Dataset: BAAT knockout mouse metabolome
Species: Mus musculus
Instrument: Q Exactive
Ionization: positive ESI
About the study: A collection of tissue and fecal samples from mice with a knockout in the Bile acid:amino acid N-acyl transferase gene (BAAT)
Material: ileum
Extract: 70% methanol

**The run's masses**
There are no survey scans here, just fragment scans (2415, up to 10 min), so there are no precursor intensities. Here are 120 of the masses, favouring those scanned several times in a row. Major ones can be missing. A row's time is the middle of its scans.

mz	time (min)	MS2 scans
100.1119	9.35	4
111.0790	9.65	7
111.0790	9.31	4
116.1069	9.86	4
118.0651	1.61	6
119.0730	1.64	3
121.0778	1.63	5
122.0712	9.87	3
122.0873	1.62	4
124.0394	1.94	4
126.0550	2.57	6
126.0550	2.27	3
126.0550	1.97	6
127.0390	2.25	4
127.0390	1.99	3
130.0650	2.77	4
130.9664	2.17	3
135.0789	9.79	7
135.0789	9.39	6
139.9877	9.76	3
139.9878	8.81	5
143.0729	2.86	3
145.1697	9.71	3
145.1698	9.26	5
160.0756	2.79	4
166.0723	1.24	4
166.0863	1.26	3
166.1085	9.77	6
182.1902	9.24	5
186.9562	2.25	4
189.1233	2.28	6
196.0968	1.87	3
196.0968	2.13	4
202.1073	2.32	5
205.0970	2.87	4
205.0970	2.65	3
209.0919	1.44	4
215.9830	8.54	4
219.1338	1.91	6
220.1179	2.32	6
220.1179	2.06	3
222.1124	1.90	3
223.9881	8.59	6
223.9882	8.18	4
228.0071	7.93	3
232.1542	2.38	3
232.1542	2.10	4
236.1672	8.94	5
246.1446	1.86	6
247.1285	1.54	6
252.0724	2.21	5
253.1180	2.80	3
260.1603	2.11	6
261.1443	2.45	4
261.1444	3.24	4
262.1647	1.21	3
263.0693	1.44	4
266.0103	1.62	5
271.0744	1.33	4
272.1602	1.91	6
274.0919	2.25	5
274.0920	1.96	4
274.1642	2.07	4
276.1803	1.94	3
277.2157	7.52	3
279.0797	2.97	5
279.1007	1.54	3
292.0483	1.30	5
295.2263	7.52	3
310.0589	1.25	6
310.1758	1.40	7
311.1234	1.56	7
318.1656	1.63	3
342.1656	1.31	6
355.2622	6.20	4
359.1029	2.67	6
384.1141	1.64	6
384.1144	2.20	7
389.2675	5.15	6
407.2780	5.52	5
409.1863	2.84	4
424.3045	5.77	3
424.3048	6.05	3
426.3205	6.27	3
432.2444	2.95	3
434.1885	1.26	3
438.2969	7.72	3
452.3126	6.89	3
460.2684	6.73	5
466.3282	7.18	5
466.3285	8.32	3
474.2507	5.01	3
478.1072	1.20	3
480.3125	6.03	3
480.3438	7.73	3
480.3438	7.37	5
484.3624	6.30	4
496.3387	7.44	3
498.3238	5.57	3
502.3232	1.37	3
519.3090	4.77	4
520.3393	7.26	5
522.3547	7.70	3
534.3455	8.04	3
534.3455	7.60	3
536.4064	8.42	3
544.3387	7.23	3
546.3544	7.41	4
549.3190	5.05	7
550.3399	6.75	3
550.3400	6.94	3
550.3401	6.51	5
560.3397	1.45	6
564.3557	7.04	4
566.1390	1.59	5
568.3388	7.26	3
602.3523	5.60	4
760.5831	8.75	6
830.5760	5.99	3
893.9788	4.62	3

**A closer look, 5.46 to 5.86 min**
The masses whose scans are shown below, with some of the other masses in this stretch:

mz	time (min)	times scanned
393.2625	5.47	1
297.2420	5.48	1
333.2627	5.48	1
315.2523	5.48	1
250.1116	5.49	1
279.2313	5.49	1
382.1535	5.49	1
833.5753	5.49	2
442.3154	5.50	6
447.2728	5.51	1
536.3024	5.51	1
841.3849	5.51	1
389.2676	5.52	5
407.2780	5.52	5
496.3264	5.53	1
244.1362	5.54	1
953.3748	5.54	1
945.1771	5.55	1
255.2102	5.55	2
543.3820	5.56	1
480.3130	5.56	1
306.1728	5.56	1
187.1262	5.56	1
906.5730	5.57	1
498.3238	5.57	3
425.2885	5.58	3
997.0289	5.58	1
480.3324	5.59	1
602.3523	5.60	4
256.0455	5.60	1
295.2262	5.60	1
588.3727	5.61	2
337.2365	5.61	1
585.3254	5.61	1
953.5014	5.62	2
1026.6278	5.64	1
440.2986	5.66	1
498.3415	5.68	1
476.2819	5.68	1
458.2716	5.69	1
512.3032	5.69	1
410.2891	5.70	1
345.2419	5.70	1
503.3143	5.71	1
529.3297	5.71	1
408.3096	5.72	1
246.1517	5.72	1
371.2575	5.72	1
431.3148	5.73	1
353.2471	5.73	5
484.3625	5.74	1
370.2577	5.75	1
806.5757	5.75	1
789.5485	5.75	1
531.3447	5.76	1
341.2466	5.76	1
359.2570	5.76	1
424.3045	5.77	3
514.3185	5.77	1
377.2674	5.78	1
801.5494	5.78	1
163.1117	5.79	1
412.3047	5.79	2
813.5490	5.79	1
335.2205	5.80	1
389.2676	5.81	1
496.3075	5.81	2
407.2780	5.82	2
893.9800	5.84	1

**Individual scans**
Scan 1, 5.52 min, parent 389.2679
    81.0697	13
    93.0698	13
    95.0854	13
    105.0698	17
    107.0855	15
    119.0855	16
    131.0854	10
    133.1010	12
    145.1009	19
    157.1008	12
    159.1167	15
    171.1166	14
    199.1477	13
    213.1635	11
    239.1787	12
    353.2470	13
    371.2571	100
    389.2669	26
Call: Ion formula C24H37O4+; adduct and structure open. (p = 1.00). Likely class: Steroids and steroid derivatives.
Peaks: 81.0697 C6H9+; 93.0698 C7H9+; 95.0854 C7H11+; 105.0698 C8H9+; 107.0855 C8H11+; 119.0855 C9H11+; 131.0854 C10H11+; 133.1010 C10H13+; 145.1009 C11H13+; 157.1008 C12H13+; 159.1167 C12H15+; 171.1166 C13H15+; 199.1477 C15H19+ loss of C9H18O4; 213.1635 C16H21+ loss of C8H16O4; 239.1787 C18H23+ loss of C6H14O4; 353.2470 C24H33O2+ loss of 2 H2O; 371.2571 C24H35O3+ loss of H2O; 389.2669 precursor

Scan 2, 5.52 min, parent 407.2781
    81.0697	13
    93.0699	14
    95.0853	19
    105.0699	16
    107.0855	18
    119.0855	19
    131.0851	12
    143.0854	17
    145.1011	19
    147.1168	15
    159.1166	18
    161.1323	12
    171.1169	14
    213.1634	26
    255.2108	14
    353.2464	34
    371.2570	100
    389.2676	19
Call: Level 3: related to the [M+H-H2O]+ ion of cholic acid, CC(CCC(=O)O)C1CCC2C3C(O)CC4CC(O)CCC4(C)C3CC(O)C12C, with +O (+15.9949 Da). Ion formula C24H39O5+. Reads as an extra oxygen (hydroxylated or oxidized form). Treat the relationship as a lead only.
Peaks: 81.0697 C6H9+; 93.0699 C7H9+; 95.0853 C7H11+; 105.0699 C8H9+; 107.0855 C8H11+; 119.0855 C9H11+; 131.0851 C10H11+; 143.0854 C11H11+; 145.1011 C11H13+; 147.1168 C11H15+; 159.1166 C12H15+; 161.1323 C12H17+; 171.1169 C13H15+; 213.1634 C16H21+ loss of C8H18O5; 353.2464 C24H33O2+ loss of 3 H2O; 371.2570 C24H35O3+ loss of 2 H2O; 389.2676 C24H37O4+ loss of H2O

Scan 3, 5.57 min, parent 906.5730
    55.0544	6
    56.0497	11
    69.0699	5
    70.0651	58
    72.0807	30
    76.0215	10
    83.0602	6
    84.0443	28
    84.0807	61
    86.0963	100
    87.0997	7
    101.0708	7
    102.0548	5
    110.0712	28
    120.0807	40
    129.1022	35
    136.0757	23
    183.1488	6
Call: By mass alone: 136.0757 C8H10NO+, 129.1022 C6H13N2O+, 120.0807 C8H10N+, 110.0712 C5H8N3+, 102.0548 C4H8NO2+, 101.0708 C4H9N2O+, 86.0963 C5H12N+, 84.0807 C5H10N+, 84.0443 C4H6NO+, 83.0602 C4H7N2+, 72.0807 C4H10N+, 70.0651 C4H8N+, 69.0699 C5H9+, 56.0497 C3H6N+, 55.0544 C4H7+. Commonly read as 136.0757 (tyrosine immonium), 120.0807 (phenylalanine immonium), 110.0712 (histidine immonium), though other structures fit. Formula: undetermined. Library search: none.

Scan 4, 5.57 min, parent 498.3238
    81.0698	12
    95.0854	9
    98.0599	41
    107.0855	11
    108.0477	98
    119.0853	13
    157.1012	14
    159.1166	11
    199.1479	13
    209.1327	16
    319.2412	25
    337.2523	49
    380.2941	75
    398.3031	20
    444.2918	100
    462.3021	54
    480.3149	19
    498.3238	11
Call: Ion formula C27H48NO5S+; adduct and structure open. (p = 0.99).
Peaks: 81.0698 C6H9+; 95.0854 C7H11+; 98.0599 C5H8NO+; 107.0855 C8H11+; 108.0477 C3H10NOS+; 119.0853 C9H11+; 157.1012 C12H13+; 159.1166 C12H15+; 199.1479 C15H19+; 209.1327 C16H17+; 319.2412 C24H31+; 337.2523 C24H33O+; 380.2941 C26H38NO+; 444.2918 C27H42NO2S+ loss of 3 H2O; 462.3021 C27H44NO3S+ loss of 2 H2O; 480.3149 C27H46NO4S+ loss of H2O; 498.3238 precursor

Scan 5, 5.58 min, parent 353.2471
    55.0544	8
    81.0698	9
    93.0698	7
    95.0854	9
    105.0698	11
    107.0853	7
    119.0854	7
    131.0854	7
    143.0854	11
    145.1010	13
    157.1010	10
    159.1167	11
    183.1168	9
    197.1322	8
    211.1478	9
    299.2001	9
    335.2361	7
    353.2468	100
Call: Ion formula C24H33O2+; adduct and structure open. (p = 1.00).
Peaks: 55.0544 C4H7+; 81.0698 C6H9+; 93.0698 C7H9+; 95.0854 C7H11+; 105.0698 C8H9+; 107.0853 C8H11+; 119.0854 C9H11+; 131.0854 C10H11+; 143.0854 C11H11+; 145.1010 C11H13+; 157.1010 C12H13+ loss of C12H20O2; 159.1167 C12H15+ loss of C12H18O2; 183.1168 C14H15+ loss of C10H18O2; 197.1322 C15H17+ loss of C9H16O2; 211.1478 C16H19+ loss of C8H14O2; 299.2001 C20H27O2+ loss of C4H6; 335.2361 C24H31O+ loss of H2O; 353.2468 precursor

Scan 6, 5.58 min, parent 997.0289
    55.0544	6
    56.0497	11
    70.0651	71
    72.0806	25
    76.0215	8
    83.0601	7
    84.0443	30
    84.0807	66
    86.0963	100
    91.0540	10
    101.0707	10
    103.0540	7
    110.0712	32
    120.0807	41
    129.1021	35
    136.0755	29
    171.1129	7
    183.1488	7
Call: By mass alone: 171.1129 C8H15N2O2+, 136.0755 C8H10NO+, 129.1021 C6H13N2O+, 120.0807 C8H10N+, 110.0712 C5H8N3+, 103.0540 C8H7+, 101.0707 C4H9N2O+, 91.0540 C7H7+, 86.0963 C5H12N+, 84.0807 C5H10N+, 84.0443 C4H6NO+, 83.0601 C4H7N2+, 72.0806 C4H10N+, 70.0651 C4H8N+, 56.0497 C3H6N+, 55.0544 C4H7+. Commonly read as 136.0755 (tyrosine immonium), 120.0807 (phenylalanine immonium), 110.0712 (histidine immonium), though other structures fit. Formula: undetermined. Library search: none.

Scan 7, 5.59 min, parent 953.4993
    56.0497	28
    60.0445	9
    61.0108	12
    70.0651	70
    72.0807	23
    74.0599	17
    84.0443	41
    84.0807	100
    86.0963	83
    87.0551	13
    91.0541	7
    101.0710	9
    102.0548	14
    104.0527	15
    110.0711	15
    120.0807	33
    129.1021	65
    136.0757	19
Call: By mass alone: 136.0757 C8H10NO+, 129.1021 C6H13N2O+, 120.0807 C8H10N+, 110.0711 C5H8N3+, 102.0548 C4H8NO2+, 101.0710 C4H9N2O+, 91.0541 C7H7+, 87.0551 C3H7N2O+, 86.0963 C5H12N+, 84.0807 C5H10N+, 84.0443 C4H6NO+, 74.0599 C3H8NO+, 72.0807 C4H10N+, 70.0651 C4H8N+, 60.0445 C2H6NO+, 56.0497 C3H6N+. Commonly read as 136.0757 (tyrosine immonium), 120.0807 (phenylalanine immonium), 86.0963 (leucine or isoleucine immonium), though other structures fit. Formula: undetermined. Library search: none.

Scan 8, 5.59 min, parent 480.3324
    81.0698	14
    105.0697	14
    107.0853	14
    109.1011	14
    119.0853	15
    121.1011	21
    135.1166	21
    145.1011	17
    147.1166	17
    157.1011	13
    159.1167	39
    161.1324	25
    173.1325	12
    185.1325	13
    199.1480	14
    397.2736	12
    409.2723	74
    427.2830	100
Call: Best ion formula, uncertain: C27H46NO6+. A better scan would help confirm this. (p = 0.74).
Peaks: 81.0698 C6H9+; 105.0697 C8H9+; 107.0853 C8H11+; 109.1011 C8H13+; 119.0853 C9H11+; 121.1011 C9H13+; 135.1166 C10H15+; 145.1011 C11H13+; 147.1166 C11H15+; 157.1011 C12H13+; 159.1167 C12H15+; 161.1324 C12H17+; 173.1325 C13H17+; 185.1325 C14H17+; 199.1480 C15H19+; 397.2736 C26H37O3+; 409.2723 C27H37O3+; 427.2830 C27H39O4+ loss of 2 H2O + NH3

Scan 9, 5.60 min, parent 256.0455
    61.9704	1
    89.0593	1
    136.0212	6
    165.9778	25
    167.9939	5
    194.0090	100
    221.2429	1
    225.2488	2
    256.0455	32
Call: Likely 2-[2-(1,3-benzothiazol-2-ylsulfanyl)ethoxy]ethanol, OCCOCCSc1nc2ccccc2s1 (C11H13NO2S2, [M+H]+). (p = 0.79). Likely class: Benzothiazoles.
Peaks: 136.0212 C7H6NS+ (*c1nc2ccccc2s1); 165.9778 C7H4NS2+ (*Sc1nc2ccccc2s1); 167.9939 C7H6NS2+ (*Sc1nc2ccccc2s1); 194.0090 C9H8NS2+ (*CCSc1nc2ccccc2s1); 256.0455 precursor
Possible structures for C11H13NO2S2 [M+H]+ (probability): 2-[2-(1,3-benzothiazol-2-ylsulfanyl)ethoxy]ethanol, OCCOCCSc1nc2ccccc2s1 (0.79); not listed (0.21)

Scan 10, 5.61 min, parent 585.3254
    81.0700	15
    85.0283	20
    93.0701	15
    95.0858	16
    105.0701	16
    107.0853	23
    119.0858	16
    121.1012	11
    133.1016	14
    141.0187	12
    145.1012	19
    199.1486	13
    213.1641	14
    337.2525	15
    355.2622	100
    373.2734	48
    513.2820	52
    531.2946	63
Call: Likely Cholic acid glucuronide, CC(CCC(=O)O)C1CCC2C3C(O)CC4CC(OC5OC(C(=O)O)C(O)C(O)C5O)CCC4(C)C3CC(O)C12C or a close isomer (C30H48O11, [M+H]+). (p = 0.85). Likely class: Steroids and steroid derivatives.
Peaks: 81.0700 C6H9+; 85.0283 C4H5O2+; 93.0701 C7H9+; 95.0858 C7H11+; 105.0701 C8H9+; 107.0853 C8H11+; 119.0858 C9H11+; 121.1012 C9H13+; 133.1016 C10H13+; 141.0187 C6H5O4+; 145.1012 C11H13+; 199.1486 C15H19+; 213.1641 C16H21+; 355.2622 C24H35O2+; 373.2734 C24H37O3+; 531.2946 C30H43O8+ loss of 3 H2O

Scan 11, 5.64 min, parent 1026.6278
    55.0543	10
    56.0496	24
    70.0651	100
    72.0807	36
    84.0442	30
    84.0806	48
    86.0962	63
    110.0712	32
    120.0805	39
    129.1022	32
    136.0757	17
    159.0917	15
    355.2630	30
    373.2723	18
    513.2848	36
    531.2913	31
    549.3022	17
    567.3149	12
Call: By mass alone: 159.0917 C10H11N2+, 136.0757 C8H10NO+, 129.1022 C6H13N2O+, 120.0805 C8H10N+, 110.0712 C5H8N3+, 86.0962 C5H12N+, 84.0806 C5H10N+, 84.0442 C4H6NO+, 72.0807 C4H10N+, 70.0651 C4H8N+, 56.0496 C3H6N+, 55.0543 C4H7+. Commonly read as 136.0757 (tyrosine immonium), 120.0805 (phenylalanine immonium), 110.0712 (histidine immonium), though other structures fit. Formula: undetermined. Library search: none.

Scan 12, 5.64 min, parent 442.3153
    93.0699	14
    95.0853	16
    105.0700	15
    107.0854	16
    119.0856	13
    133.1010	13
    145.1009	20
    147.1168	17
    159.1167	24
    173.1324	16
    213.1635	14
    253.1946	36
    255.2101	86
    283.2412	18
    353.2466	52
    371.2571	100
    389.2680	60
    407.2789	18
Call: Likely formula C24H40O6 ([M+NH4]+, ion C24H44NO6+). (p = 0.96).
Peaks: 93.0699 C7H9+; 95.0853 C7H11+; 105.0700 C8H9+; 107.0854 C8H11+; 119.0856 C9H11+; 133.1010 C10H13+; 145.1009 C11H13+; 147.1168 C11H15+; 159.1167 C12H15+; 173.1324 C13H17+; 213.1635 C16H21+; 283.2412 C21H31+; 353.2466 C24H33O2+; 371.2571 C24H35O3+; 389.2680 C24H37O4+ loss of 2 H2O + NH3; 407.2789 C24H39O5+ loss of H2O + NH3
Possible structures for C24H40O6 [M+NH4]+ (probability): 1b,3a,7b-Trihydroxy-5b-cholanoic acid, CC12CCC3C(C(O)CC4CC(O)CC(O)C43C)C1CCC2C(O)CCCC(=O)O (0.05); CC(CC(O)C(=O)O)C1CC(O)C2C3C(O)CC4CC(O)CCC4(C)C3CCC12C (0.04); CC(C(O)CC(=O)O)C1CCC2C3C(O)CC4CC(O)CCC4(C)C3CC(O)C12C (0.03); not listed (0.88)

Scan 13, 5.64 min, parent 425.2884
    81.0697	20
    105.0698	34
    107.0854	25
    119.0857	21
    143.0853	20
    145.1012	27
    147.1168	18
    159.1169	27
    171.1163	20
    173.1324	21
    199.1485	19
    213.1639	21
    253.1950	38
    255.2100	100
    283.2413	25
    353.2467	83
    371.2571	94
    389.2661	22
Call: Elutes with scan 12, and together they fit one molecule, C24H40O6, as [M+NH4]+ there and [M+H]+ here. That would make the ion C24H41O6+.
Peaks: 81.0697 C6H9+; 105.0698 C8H9+; 107.0854 C8H11+; 119.0857 C9H11+; 143.0853 C11H11+; 145.1012 C11H13+; 147.1168 C11H15+; 159.1169 C12H15+; 171.1163 C13H15+; 173.1324 C13H17+; 199.1485 C15H19+; 213.1639 C16H21+; 283.2413 C21H31+; 353.2467 C24H33O2+; 371.2571 C24H35O3+ loss of 3 H2O

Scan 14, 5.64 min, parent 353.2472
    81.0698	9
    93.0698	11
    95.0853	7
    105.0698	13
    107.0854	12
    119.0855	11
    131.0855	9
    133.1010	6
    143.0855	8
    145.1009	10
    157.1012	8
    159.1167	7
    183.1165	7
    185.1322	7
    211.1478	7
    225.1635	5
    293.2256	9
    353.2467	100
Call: Best ion formula, uncertain: C24H33O2+. (p = 0.81). Likely class: Steroids and steroid derivatives.
Peaks: 81.0698 C6H9+; 93.0698 C7H9+; 95.0853 C7H11+; 105.0698 C8H9+; 107.0854 C8H11+; 119.0855 C9H11+; 131.0855 C10H11+; 133.1010 C10H13+; 143.0855 C11H11+; 145.1009 C11H13+; 157.1012 C12H13+ loss of C12H20O2; 159.1167 C12H15+ loss of C12H18O2; 183.1165 C14H15+ loss of C10H18O2; 185.1322 C14H17+ loss of C10H16O2; 211.1478 C16H19+ loss of C8H14O2; 225.1635 C17H21+ loss of C7H12O2; 293.2256 C22H29+ loss of C2H4O2; 353.2467 precursor

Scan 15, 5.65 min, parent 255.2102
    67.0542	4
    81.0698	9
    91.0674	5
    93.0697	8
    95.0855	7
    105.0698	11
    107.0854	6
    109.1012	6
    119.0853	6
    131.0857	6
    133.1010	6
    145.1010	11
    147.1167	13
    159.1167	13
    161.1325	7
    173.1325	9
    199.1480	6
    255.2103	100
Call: Ion formula C19H27+; adduct and structure open. (p = 0.96).
Peaks: 67.0542 C5H7+ loss of C14H20; 81.0698 C6H9+ loss of C13H18; 93.0697 C7H9+ loss of C12H18; 95.0855 C7H11+ loss of C12H16; 105.0698 C8H9+ loss of C11H18; 107.0854 C8H11+ loss of C11H16; 109.1012 C8H13+ loss of C11H14; 119.0853 C9H11+ loss of C10H16; 131.0857 C10H11+ loss of C9H16; 133.1010 C10H13+ loss of C9H14; 145.1010 C11H13+ loss of C8H14; 147.1167 C11H15+ loss of C8H12; 159.1167 C12H15+ loss of C7H12; 161.1325 C12H17+ loss of C7H10; 173.1325 C13H17+ loss of C6H10; 199.1480 C15H19+ loss of C4H8; 255.2103 precursor

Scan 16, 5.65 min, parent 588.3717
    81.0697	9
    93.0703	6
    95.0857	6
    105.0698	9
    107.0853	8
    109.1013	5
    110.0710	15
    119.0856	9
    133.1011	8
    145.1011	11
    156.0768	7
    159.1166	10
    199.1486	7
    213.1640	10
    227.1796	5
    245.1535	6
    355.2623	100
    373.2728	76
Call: Ion formula C30H54NO10+; adduct and structure open. Much of the strong signal is not assigned to this ion.

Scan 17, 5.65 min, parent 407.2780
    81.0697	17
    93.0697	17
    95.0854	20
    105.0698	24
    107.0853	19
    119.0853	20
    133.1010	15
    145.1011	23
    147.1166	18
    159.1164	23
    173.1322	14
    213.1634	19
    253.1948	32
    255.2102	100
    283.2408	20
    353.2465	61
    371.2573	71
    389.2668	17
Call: Comes out with scan 12, and the two masses fit one molecule, C24H40O6, as [M+NH4]+ there and [M+H-H2O]+ here. The ion is then C24H39O5+.
Peaks: 81.0697 C6H9+; 93.0697 C7H9+; 95.0854 C7H11+; 105.0698 C8H9+; 107.0853 C8H11+; 119.0853 C9H11+; 133.1010 C10H13+; 145.1011 C11H13+; 147.1166 C11H15+; 159.1164 C12H15+; 173.1322 C13H17+; 213.1634 C16H21+ loss of C8H18O5; 353.2465 C24H33O2+ loss of 3 H2O; 371.2573 C24H35O3+ loss of 2 H2O; 389.2668 C24H37O4+ loss of H2O

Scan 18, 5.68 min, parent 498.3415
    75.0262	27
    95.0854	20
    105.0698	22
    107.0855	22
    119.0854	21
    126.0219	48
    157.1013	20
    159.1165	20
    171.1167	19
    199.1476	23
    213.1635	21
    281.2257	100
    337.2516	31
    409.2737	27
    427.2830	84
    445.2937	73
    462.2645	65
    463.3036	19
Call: Best ion formula, uncertain: C27H48NO7+. (p = 0.69).
Peaks: 95.0854 C7H11+; 105.0698 C8H9+; 107.0855 C8H11+; 119.0854 C9H11+; 157.1013 C12H13+; 159.1165 C12H15+; 171.1167 C13H15+; 199.1476 C15H19+; 213.1635 C16H21+; 337.2516 C24H33O+; 409.2737 C27H37O3+; 427.2830 C27H39O4+; 445.2937 C27H41O5+ loss of 2 H2O + NH3; 463.3036 C27H43O6+ loss of H2O + NH3

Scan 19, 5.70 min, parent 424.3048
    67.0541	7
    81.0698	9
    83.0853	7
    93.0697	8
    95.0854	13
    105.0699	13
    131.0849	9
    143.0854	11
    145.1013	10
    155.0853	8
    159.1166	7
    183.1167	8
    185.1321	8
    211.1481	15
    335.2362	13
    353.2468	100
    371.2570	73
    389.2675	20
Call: [M+NH4]+ of C24H38O5. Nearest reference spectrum 3-Dehydrocholic acid, CC(CCC(=O)O)C1CCC2C3C(O)CC4CC(=O)CCC4(C)C3CC(O)C12C; the fit is partial, so an isomer is as likely.
Peaks: 67.0541 C5H7+; 81.0698 C6H9+; 93.0697 C7H9+; 95.0854 C7H11+; 105.0699 C8H9+; 131.0849 C10H11+; 143.0854 C11H11+; 145.1013 C11H13+; 159.1166 C12H15+; 183.1167 C14H15+; 185.1321 C14H17+; 211.1481 C16H19+; 335.2362 C24H31O+; 353.2468 C24H33O2+; 371.2570 C24H35O3+ loss of 2 H2O + NH3

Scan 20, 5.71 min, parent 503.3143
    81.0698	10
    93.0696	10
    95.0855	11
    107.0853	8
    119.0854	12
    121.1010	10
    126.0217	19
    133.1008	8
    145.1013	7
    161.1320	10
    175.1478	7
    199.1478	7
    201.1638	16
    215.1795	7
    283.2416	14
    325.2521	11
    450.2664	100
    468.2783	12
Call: Tentatively CC(CC(=O)NCCS(=O)(=O)O)C1CCC2C3C(O)CC4CC(O)CCC4(C)C3CCC12C (C25H43NO6S, [M+NH4]+). (p = 0.60).
Peaks: 81.0698 C6H9+; 93.0696 C7H9+; 95.0855 C7H11+; 107.0853 C8H11+; 119.0854 C9H11+; 121.1010 C9H13+; 126.0217 C2H8NO3S+; 133.1008 C10H13+; 145.1013 C11H13+; 161.1320 C12H17+; 175.1478 C13H19+; 199.1478 C15H19+; 201.1638 C15H21+; 215.1795 C16H23+; 325.2521 C23H33O+; 450.2664 C25H40NO4S+ loss of 2 H2O + NH3; 468.2783 C25H42NO5S+ loss of H2O + NH3
Possible structures for C25H43NO6S [M+NH4]+ (probability): CC(CC(=O)NCCS(=O)(=O)O)C1CCC2C3C(O)CC4CC(O)CCC4(C)C3CCC12C (0.60); CC(CC(=O)NCCS(=O)(=O)O)C1CCC2C1C(C)CC1C2C(O)CC2CC(O)CCC21C (0.08); not listed (0.32)

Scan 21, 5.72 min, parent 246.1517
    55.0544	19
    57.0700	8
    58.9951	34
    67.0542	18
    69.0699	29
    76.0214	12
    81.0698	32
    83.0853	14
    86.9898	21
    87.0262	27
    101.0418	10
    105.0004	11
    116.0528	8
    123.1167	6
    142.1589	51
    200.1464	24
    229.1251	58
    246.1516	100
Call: Likely 2-octyl-1,3-thiazolidine-4-carboxylic acid, CCCCCCCCC1NC(C(=O)O)CS1 (C12H23NO2S, [M+H]+). (p = 0.70). Likely class: Carboxylic acids and derivatives.
Peaks: 55.0544 C4H7+ loss of C8H17NO2S; 57.0700 C4H9+ (*CCCC); 58.9951 C2H3S+ loss of C10H21NO2; 67.0542 C5H7+ loss of C7H17NO2S; 69.0699 C5H9+ loss of C7H15NO2S; 76.0214 C2H6NS+ loss of C10H18O2; 81.0698 C6H9+ loss of C6H15NO2S; 83.0853 C6H11+ loss of C6H13NO2S; 86.9898 C3H3OS+ loss of C9H21NO; 87.0262 C4H7S+ loss of C8H17NO2; 101.0418 C5H9S+ loss of C7H15NO2; 105.0004 C3H5O2S+ loss of C9H19N; 116.0528 C5H10NS+ loss of C7H14O2; 123.1167 C9H15+ loss of C3H9NO2S; 142.1589 C9H20N+ loss of C3H4O2S; 200.1464 C11H22NS+ loss of CH2O2; 229.1251 C12H21O2S+ loss of NH3; 246.1516 precursor
Possible structures for C12H23NO2S [M+H]+ (probability): 2-octyl-1,3-thiazolidine-4-carboxylic acid, CCCCCCCCC1NC(C(=O)O)CS1 (0.70); not listed (0.30)

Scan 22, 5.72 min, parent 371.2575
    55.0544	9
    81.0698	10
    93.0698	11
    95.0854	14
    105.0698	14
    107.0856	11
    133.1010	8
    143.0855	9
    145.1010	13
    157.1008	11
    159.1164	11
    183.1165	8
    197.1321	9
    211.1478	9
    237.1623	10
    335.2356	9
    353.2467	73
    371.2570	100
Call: Ion formula C24H35O3+; adduct and structure open. Possibly formed in the source. (p = 1.00).
Peaks: 55.0544 C4H7+; 81.0698 C6H9+; 93.0698 C7H9+; 95.0854 C7H11+; 105.0698 C8H9+; 107.0856 C8H11+; 133.1010 C10H13+; 143.0855 C11H11+; 145.1010 C11H13+; 157.1008 C12H13+; 159.1164 C12H15+; 183.1165 C14H15+ loss of C10H20O3; 197.1321 C15H17+ loss of C9H18O3; 211.1478 C16H19+ loss of C8H16O3; 335.2356 C24H31O+ loss of 2 H2O; 353.2467 C24H33O2+ loss of H2O; 371.2570 precursor

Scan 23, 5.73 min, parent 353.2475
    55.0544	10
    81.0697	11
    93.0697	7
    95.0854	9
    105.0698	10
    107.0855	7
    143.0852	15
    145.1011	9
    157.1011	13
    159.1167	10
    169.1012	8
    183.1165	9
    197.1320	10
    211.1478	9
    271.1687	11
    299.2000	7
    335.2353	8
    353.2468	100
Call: Best ion formula, uncertain: C24H33O2+. Possibly formed in the source. (p = 0.77).
Peaks: 55.0544 C4H7+; 81.0697 C6H9+; 93.0697 C7H9+; 95.0854 C7H11+; 105.0698 C8H9+; 107.0855 C8H11+; 143.0852 C11H11+; 145.1011 C11H13+; 157.1011 C12H13+ loss of C12H20O2; 159.1167 C12H15+ loss of C12H18O2; 169.1012 C13H13+ loss of C11H20O2; 183.1165 C14H15+ loss of C10H18O2; 197.1320 C15H17+ loss of C9H16O2; 211.1478 C16H19+ loss of C8H14O2; 271.1687 C18H23O2+ loss of C6H10; 299.2000 C20H27O2+ loss of C4H6; 335.2353 C24H31O+ loss of H2O; 353.2468 precursor

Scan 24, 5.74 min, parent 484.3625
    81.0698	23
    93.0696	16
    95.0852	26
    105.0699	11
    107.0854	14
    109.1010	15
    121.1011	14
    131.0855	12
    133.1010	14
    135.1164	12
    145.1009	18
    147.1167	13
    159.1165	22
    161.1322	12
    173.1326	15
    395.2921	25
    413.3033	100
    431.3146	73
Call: Likely formula C27H46O6 ([M+NH4]+, ion C27H50NO6+). (p = 0.96). Likely class: Steroids and steroid derivatives.
Peaks: 81.0698 C6H9+; 93.0696 C7H9+; 95.0852 C7H11+; 105.0699 C8H9+; 107.0854 C8H11+; 109.1010 C8H13+; 121.1011 C9H13+; 131.0855 C10H11+; 133.1010 C10H13+; 135.1164 C10H15+; 145.1009 C11H13+; 147.1167 C11H15+; 159.1165 C12H15+; 161.1322 C12H17+; 173.1326 C13H17+; 413.3033 C27H41O3+; 431.3146 C27H43O4+ loss of 2 H2O + NH3
Possible structures for C27H46O6 [M+NH4]+ (probability): CC(CCC(O)C(C)C(=O)O)C1CCC2C3C(O)CC4CC(O)CCC4(C)C3CC(O)C12C (0.09); CC(CCCC(CO)C(=O)O)C1CCC2C3C(O)CC4CC(O)CCC4(C)C3CC(O)C12C (0.08); CC(CCCC(C)C1CCC2C3C(O)CC4CC(O)CC(O)C4(C)C3CC(O)C12C)C(=O)O (0.03); not listed (0.80)

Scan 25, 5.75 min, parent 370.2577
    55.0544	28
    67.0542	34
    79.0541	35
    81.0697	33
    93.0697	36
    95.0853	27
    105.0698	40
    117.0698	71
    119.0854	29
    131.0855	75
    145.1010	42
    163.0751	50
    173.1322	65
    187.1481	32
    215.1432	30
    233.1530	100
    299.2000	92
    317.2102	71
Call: Ion formula C20H36NO5+; adduct and structure open. (p = 1.00). Likely class: Fatty Acyls.
Peaks: 55.0544 C4H7+; 67.0542 C5H7+; 79.0541 C6H7+; 81.0697 C6H9+; 93.0697 C7H9+; 95.0853 C7H11+; 105.0698 C8H9+; 117.0698 C9H9+; 119.0854 C9H11+; 131.0855 C10H11+; 145.1010 C11H13+; 163.0751 C10H11O2+; 173.1322 C13H17+; 187.1481 C14H19+; 299.2000 C20H27O2+; 317.2102 C20H29O3+ loss of 2 H2O + NH3

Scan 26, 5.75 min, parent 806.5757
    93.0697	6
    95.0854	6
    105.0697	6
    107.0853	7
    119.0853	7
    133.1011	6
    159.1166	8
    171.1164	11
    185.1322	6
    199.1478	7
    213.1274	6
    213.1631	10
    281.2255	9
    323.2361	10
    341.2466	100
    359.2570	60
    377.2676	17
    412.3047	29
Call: By mass alone: 171.1164 C13H15+, 159.1166 C12H15+, 133.1011 C10H13+, 119.0853 C9H11+, 107.0853 C8H11+, 105.0697 C8H9+, 95.0854 C7H11+, 93.0697 C7H9+. Formula: undetermined. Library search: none.

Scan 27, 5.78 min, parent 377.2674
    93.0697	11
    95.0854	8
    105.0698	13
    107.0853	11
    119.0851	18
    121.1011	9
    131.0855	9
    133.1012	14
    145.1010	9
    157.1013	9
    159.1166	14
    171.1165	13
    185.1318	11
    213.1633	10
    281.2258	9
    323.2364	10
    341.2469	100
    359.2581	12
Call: Ion formula C23H37O4+; adduct and structure open. (p = 1.00). Likely class: Steroids and steroid derivatives.
Peaks: 93.0697 C7H9+; 95.0854 C7H11+; 105.0698 C8H9+; 107.0853 C8H11+; 119.0851 C9H11+; 121.1011 C9H13+; 131.0855 C10H11+; 133.1012 C10H13+; 145.1010 C11H13+; 157.1013 C12H13+; 159.1166 C12H15+; 171.1165 C13H15+; 185.1318 C14H17+ loss of C9H20O4; 213.1633 C16H21+ loss of C7H16O4; 281.2258 C21H29+; 323.2364 C23H31O+ loss of 3 H2O; 341.2469 C23H33O2+ loss of 2 H2O; 359.2581 C23H35O3+ loss of H2O

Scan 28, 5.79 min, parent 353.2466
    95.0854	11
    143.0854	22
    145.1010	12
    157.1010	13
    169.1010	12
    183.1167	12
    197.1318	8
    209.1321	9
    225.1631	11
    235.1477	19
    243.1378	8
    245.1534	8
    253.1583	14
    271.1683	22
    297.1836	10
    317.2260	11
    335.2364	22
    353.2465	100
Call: Ion formula C24H33O2+; adduct and structure open. (p = 0.99). Likely class: Steroids and steroid derivatives. Possibly formed in the source.
Peaks: 95.0854 C7H11+; 143.0854 C11H11+; 145.1010 C11H13+; 157.1010 C12H13+ loss of C12H20O2; 169.1010 C13H13+ loss of C11H20O2; 183.1167 C14H15+ loss of C10H18O2; 197.1318 C15H17+ loss of C9H16O2; 209.1321 C16H17+ loss of C8H16O2; 225.1631 C17H21+ loss of C7H12O2; 235.1477 C18H19+ loss of C6H14O2; 243.1378 C16H19O2+ loss of C8H14; 245.1534 C16H21O2+ loss of C8H12; 253.1583 C18H21O+ loss of C6H12O; 271.1683 C18H23O2+ loss of C6H10; 297.1836 C20H25O2+ loss of C4H8; 317.2260 C24H29+ loss of 2 H2O; 335.2364 C24H31O+ loss of H2O; 353.2465 precursor

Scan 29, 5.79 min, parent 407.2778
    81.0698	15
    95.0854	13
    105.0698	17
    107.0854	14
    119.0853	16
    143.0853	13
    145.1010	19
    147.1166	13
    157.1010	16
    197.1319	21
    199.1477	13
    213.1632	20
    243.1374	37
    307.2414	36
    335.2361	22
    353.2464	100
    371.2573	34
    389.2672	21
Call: Appears at about the same time as scan 19, and the two masses fit one molecule, C24H38O5, as [M+NH4]+ there and [M+H]+ here. Without that clue: 3-alpha-7-beta-12-keto, C24H38O5, [M+H]+, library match (level 2). SMILES CC(CCC(=O)O)C1CCC2C3C(O)CC4CC(O)CCC4(C)C3CC(=O)C12C. Compound class: Steroids and steroid derivatives.
Peaks: 81.0698 C6H9+; 95.0854 C7H11+; 105.0698 C8H9+; 107.0854 C8H11+; 119.0853 C9H11+; 143.0853 C11H11+; 145.1010 C11H13+; 147.1166 C11H15+; 157.1010 C12H13+; 197.1319 C15H17+; 199.1477 C15H19+; 213.1632 C16H21+ loss of C8H18O5; 307.2414 C23H31+; 335.2361 C24H31O+; 353.2464 C24H33O2+ loss of 3 H2O; 371.2573 C24H35O3+ loss of 2 H2O; 389.2672 C24H37O4+ loss of H2O

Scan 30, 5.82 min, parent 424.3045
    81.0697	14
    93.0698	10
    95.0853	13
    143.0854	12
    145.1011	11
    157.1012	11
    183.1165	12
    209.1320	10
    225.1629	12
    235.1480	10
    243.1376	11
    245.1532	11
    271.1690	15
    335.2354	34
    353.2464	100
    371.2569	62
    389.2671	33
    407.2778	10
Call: Appears at about the same time as scan 29, and together they fit one molecule, C24H38O5, as [M+H]+ there and [M+NH4]+ here. So this ion is probably C24H42NO5+.
Peaks: 81.0697 C6H9+; 93.0698 C7H9+; 95.0853 C7H11+; 143.0854 C11H11+; 145.1011 C11H13+; 157.1012 C12H13+; 183.1165 C14H15+; 209.1320 C16H17+; 225.1629 C17H21+; 335.2354 C24H31O+; 353.2464 C24H33O2+; 371.2569 C24H35O3+ loss of 2 H2O + NH3; 389.2671 C24H37O4+ loss of H2O + NH3; 407.2778 C24H39O5+ loss of NH3

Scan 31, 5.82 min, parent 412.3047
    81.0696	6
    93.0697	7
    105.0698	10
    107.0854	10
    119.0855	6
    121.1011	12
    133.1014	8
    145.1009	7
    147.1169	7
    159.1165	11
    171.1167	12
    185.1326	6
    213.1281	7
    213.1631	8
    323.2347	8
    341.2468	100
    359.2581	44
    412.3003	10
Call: Ion formula C23H42NO5+; adduct and structure open. (p = 1.00). Likely class: Steroids and steroid derivatives.
Peaks: 81.0696 C6H9+; 93.0697 C7H9+; 105.0698 C8H9+; 107.0854 C8H11+; 119.0855 C9H11+; 121.1011 C9H13+; 133.1014 C10H13+; 145.1009 C11H13+; 147.1169 C11H15+; 159.1165 C12H15+; 171.1167 C13H15+; 185.1326 C14H17+; 213.1281 C15H17O+; 213.1631 C16H21+; 341.2468 C23H33O2+; 359.2581 C23H35O3+ loss of 2 H2O + NH3

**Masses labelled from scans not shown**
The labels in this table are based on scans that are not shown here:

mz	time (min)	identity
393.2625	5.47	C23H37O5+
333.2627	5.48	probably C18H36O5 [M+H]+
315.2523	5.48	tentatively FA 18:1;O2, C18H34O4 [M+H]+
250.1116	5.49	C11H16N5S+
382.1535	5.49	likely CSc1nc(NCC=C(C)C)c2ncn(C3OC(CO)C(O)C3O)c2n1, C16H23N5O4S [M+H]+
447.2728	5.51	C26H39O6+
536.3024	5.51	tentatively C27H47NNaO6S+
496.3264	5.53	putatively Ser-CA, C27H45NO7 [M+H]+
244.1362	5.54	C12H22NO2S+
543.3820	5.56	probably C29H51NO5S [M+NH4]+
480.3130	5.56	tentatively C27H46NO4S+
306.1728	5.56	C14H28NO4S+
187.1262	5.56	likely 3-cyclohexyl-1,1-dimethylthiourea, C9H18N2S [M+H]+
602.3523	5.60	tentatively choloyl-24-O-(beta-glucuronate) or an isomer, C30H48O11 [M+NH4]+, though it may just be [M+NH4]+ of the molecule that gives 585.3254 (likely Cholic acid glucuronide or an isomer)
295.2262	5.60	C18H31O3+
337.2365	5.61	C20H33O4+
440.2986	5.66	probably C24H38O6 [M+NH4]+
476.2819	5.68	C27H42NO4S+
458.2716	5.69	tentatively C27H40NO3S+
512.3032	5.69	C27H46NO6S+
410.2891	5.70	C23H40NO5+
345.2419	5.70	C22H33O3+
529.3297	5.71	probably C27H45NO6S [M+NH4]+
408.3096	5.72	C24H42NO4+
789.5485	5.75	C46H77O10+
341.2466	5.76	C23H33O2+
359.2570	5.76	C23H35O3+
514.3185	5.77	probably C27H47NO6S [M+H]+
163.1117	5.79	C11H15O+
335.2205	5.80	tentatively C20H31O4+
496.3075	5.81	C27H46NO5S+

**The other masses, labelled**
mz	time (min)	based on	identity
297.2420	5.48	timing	probably [M+H-H2O]+ of the molecule that gives 315.2523 (tentatively FA 18:1;O2)
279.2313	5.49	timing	probably [M+H-2H2O]+ of the molecule that gives 315.2523 (tentatively FA 18:1;O2)
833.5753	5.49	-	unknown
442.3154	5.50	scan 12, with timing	probably [M+NH4]+ of the molecule that gives 425.2885 (C24H40O6)
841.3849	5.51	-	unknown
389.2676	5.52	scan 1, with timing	probably [M+H-2H2O]+ of the molecule that gives 425.2885 (C24H40O6)
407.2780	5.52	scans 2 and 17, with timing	probably [M+H-H2O]+ of the molecule that gives 425.2885 (C24H40O6)
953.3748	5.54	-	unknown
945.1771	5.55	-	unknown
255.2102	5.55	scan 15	C19H27+
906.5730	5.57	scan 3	unknown
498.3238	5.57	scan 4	C27H48NO5S+
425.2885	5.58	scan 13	probably C24H40O6 [M+H]+
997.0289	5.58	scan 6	unknown
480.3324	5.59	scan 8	tentatively C27H46NO6+
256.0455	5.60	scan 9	likely 2-[2-(1,3-benzothiazol-2-ylsulfanyl)ethoxy]ethanol, C11H13NO2S2 [M+H]+, usually a lab contaminant
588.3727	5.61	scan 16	probably C30H54NO10+ (the spectrum may be mixed)
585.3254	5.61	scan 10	likely Cholic acid glucuronide or an isomer, C30H48O11 [M+H]+
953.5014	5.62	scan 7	unknown
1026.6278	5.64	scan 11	unknown
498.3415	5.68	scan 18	tentatively C27H48NO7+
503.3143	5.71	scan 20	tentatively CC(CC(=O)NCCS(=O)(=O)O)C1CCC2C3C(O)CC4CC(O)CCC4(C)C3CCC12C, C25H43NO6S [M+NH4]+
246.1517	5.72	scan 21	likely 2-octyl-1,3-thiazolidine-4-carboxylic acid, C12H23NO2S [M+H]+
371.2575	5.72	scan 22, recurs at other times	C24H35O3+ (perhaps background, or a peak's tail)
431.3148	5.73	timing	probably [M+H-2H2O]+ of the molecule that gives 484.3625 (C27H46O6)
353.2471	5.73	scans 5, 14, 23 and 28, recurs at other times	C24H33O2+ (perhaps background, or a peak's tail)
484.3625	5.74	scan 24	probably C27H46O6 [M+NH4]+
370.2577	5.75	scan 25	C20H36NO5+
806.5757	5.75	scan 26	unknown
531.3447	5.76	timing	probably [M+NH4]+ of the molecule that gives 514.3185 (C27H47NO6S)
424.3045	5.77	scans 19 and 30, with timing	tentatively 3-Dehydrocholic acid or an isomer, C24H38O5 [M+NH4]+, though it may just be [M+NH4]+ of the molecule that gives 407.2780 (putatively 3-alpha-7-beta-12-keto)
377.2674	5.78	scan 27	C23H37O4+
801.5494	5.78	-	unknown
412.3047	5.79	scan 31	C23H42NO5+
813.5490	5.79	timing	probably [2M+H]+ of the molecule that gives 407.2780 (putatively 3-alpha-7-beta-12-keto)
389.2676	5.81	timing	probably [M+H-H2O]+ of the molecule that gives 407.2780 (putatively 3-alpha-7-beta-12-keto)
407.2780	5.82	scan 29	putatively 3-alpha-7-beta-12-keto, C24H38O5 [M+H]+
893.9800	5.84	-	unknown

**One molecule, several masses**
- At 5.48 min, 3 masses probably come from one molecule, tentatively FA 18:1;O2 (C18H34O4): 315.2523 [M+H]+, 297.2420 [M+H-H2O]+ and 279.2313 [M+H-2H2O]+.
- At 5.58 min, 4 masses probably come from one molecule, C24H40O6: 425.2885 [M+H]+, 442.3154 [M+NH4]+, 407.2780 [M+H-H2O]+ and 389.2676 [M+H-2H2O]+.
- At 5.74 min, 2 masses probably come from one molecule, C27H46O6: 484.3625 [M+NH4]+ and 431.3148 [M+H-2H2O]+.
- At 5.77 min, 2 masses probably come from one molecule, C27H47NO6S: 514.3185 [M+H]+ and 531.3447 [M+NH4]+.
- At 5.82 min, 3 masses probably come from one molecule, putatively 3-alpha-7-beta-12-keto (C24H38O5): 407.2780 [M+H]+, 389.2676 [M+H-H2O]+ and 813.5490 [2M+H]+.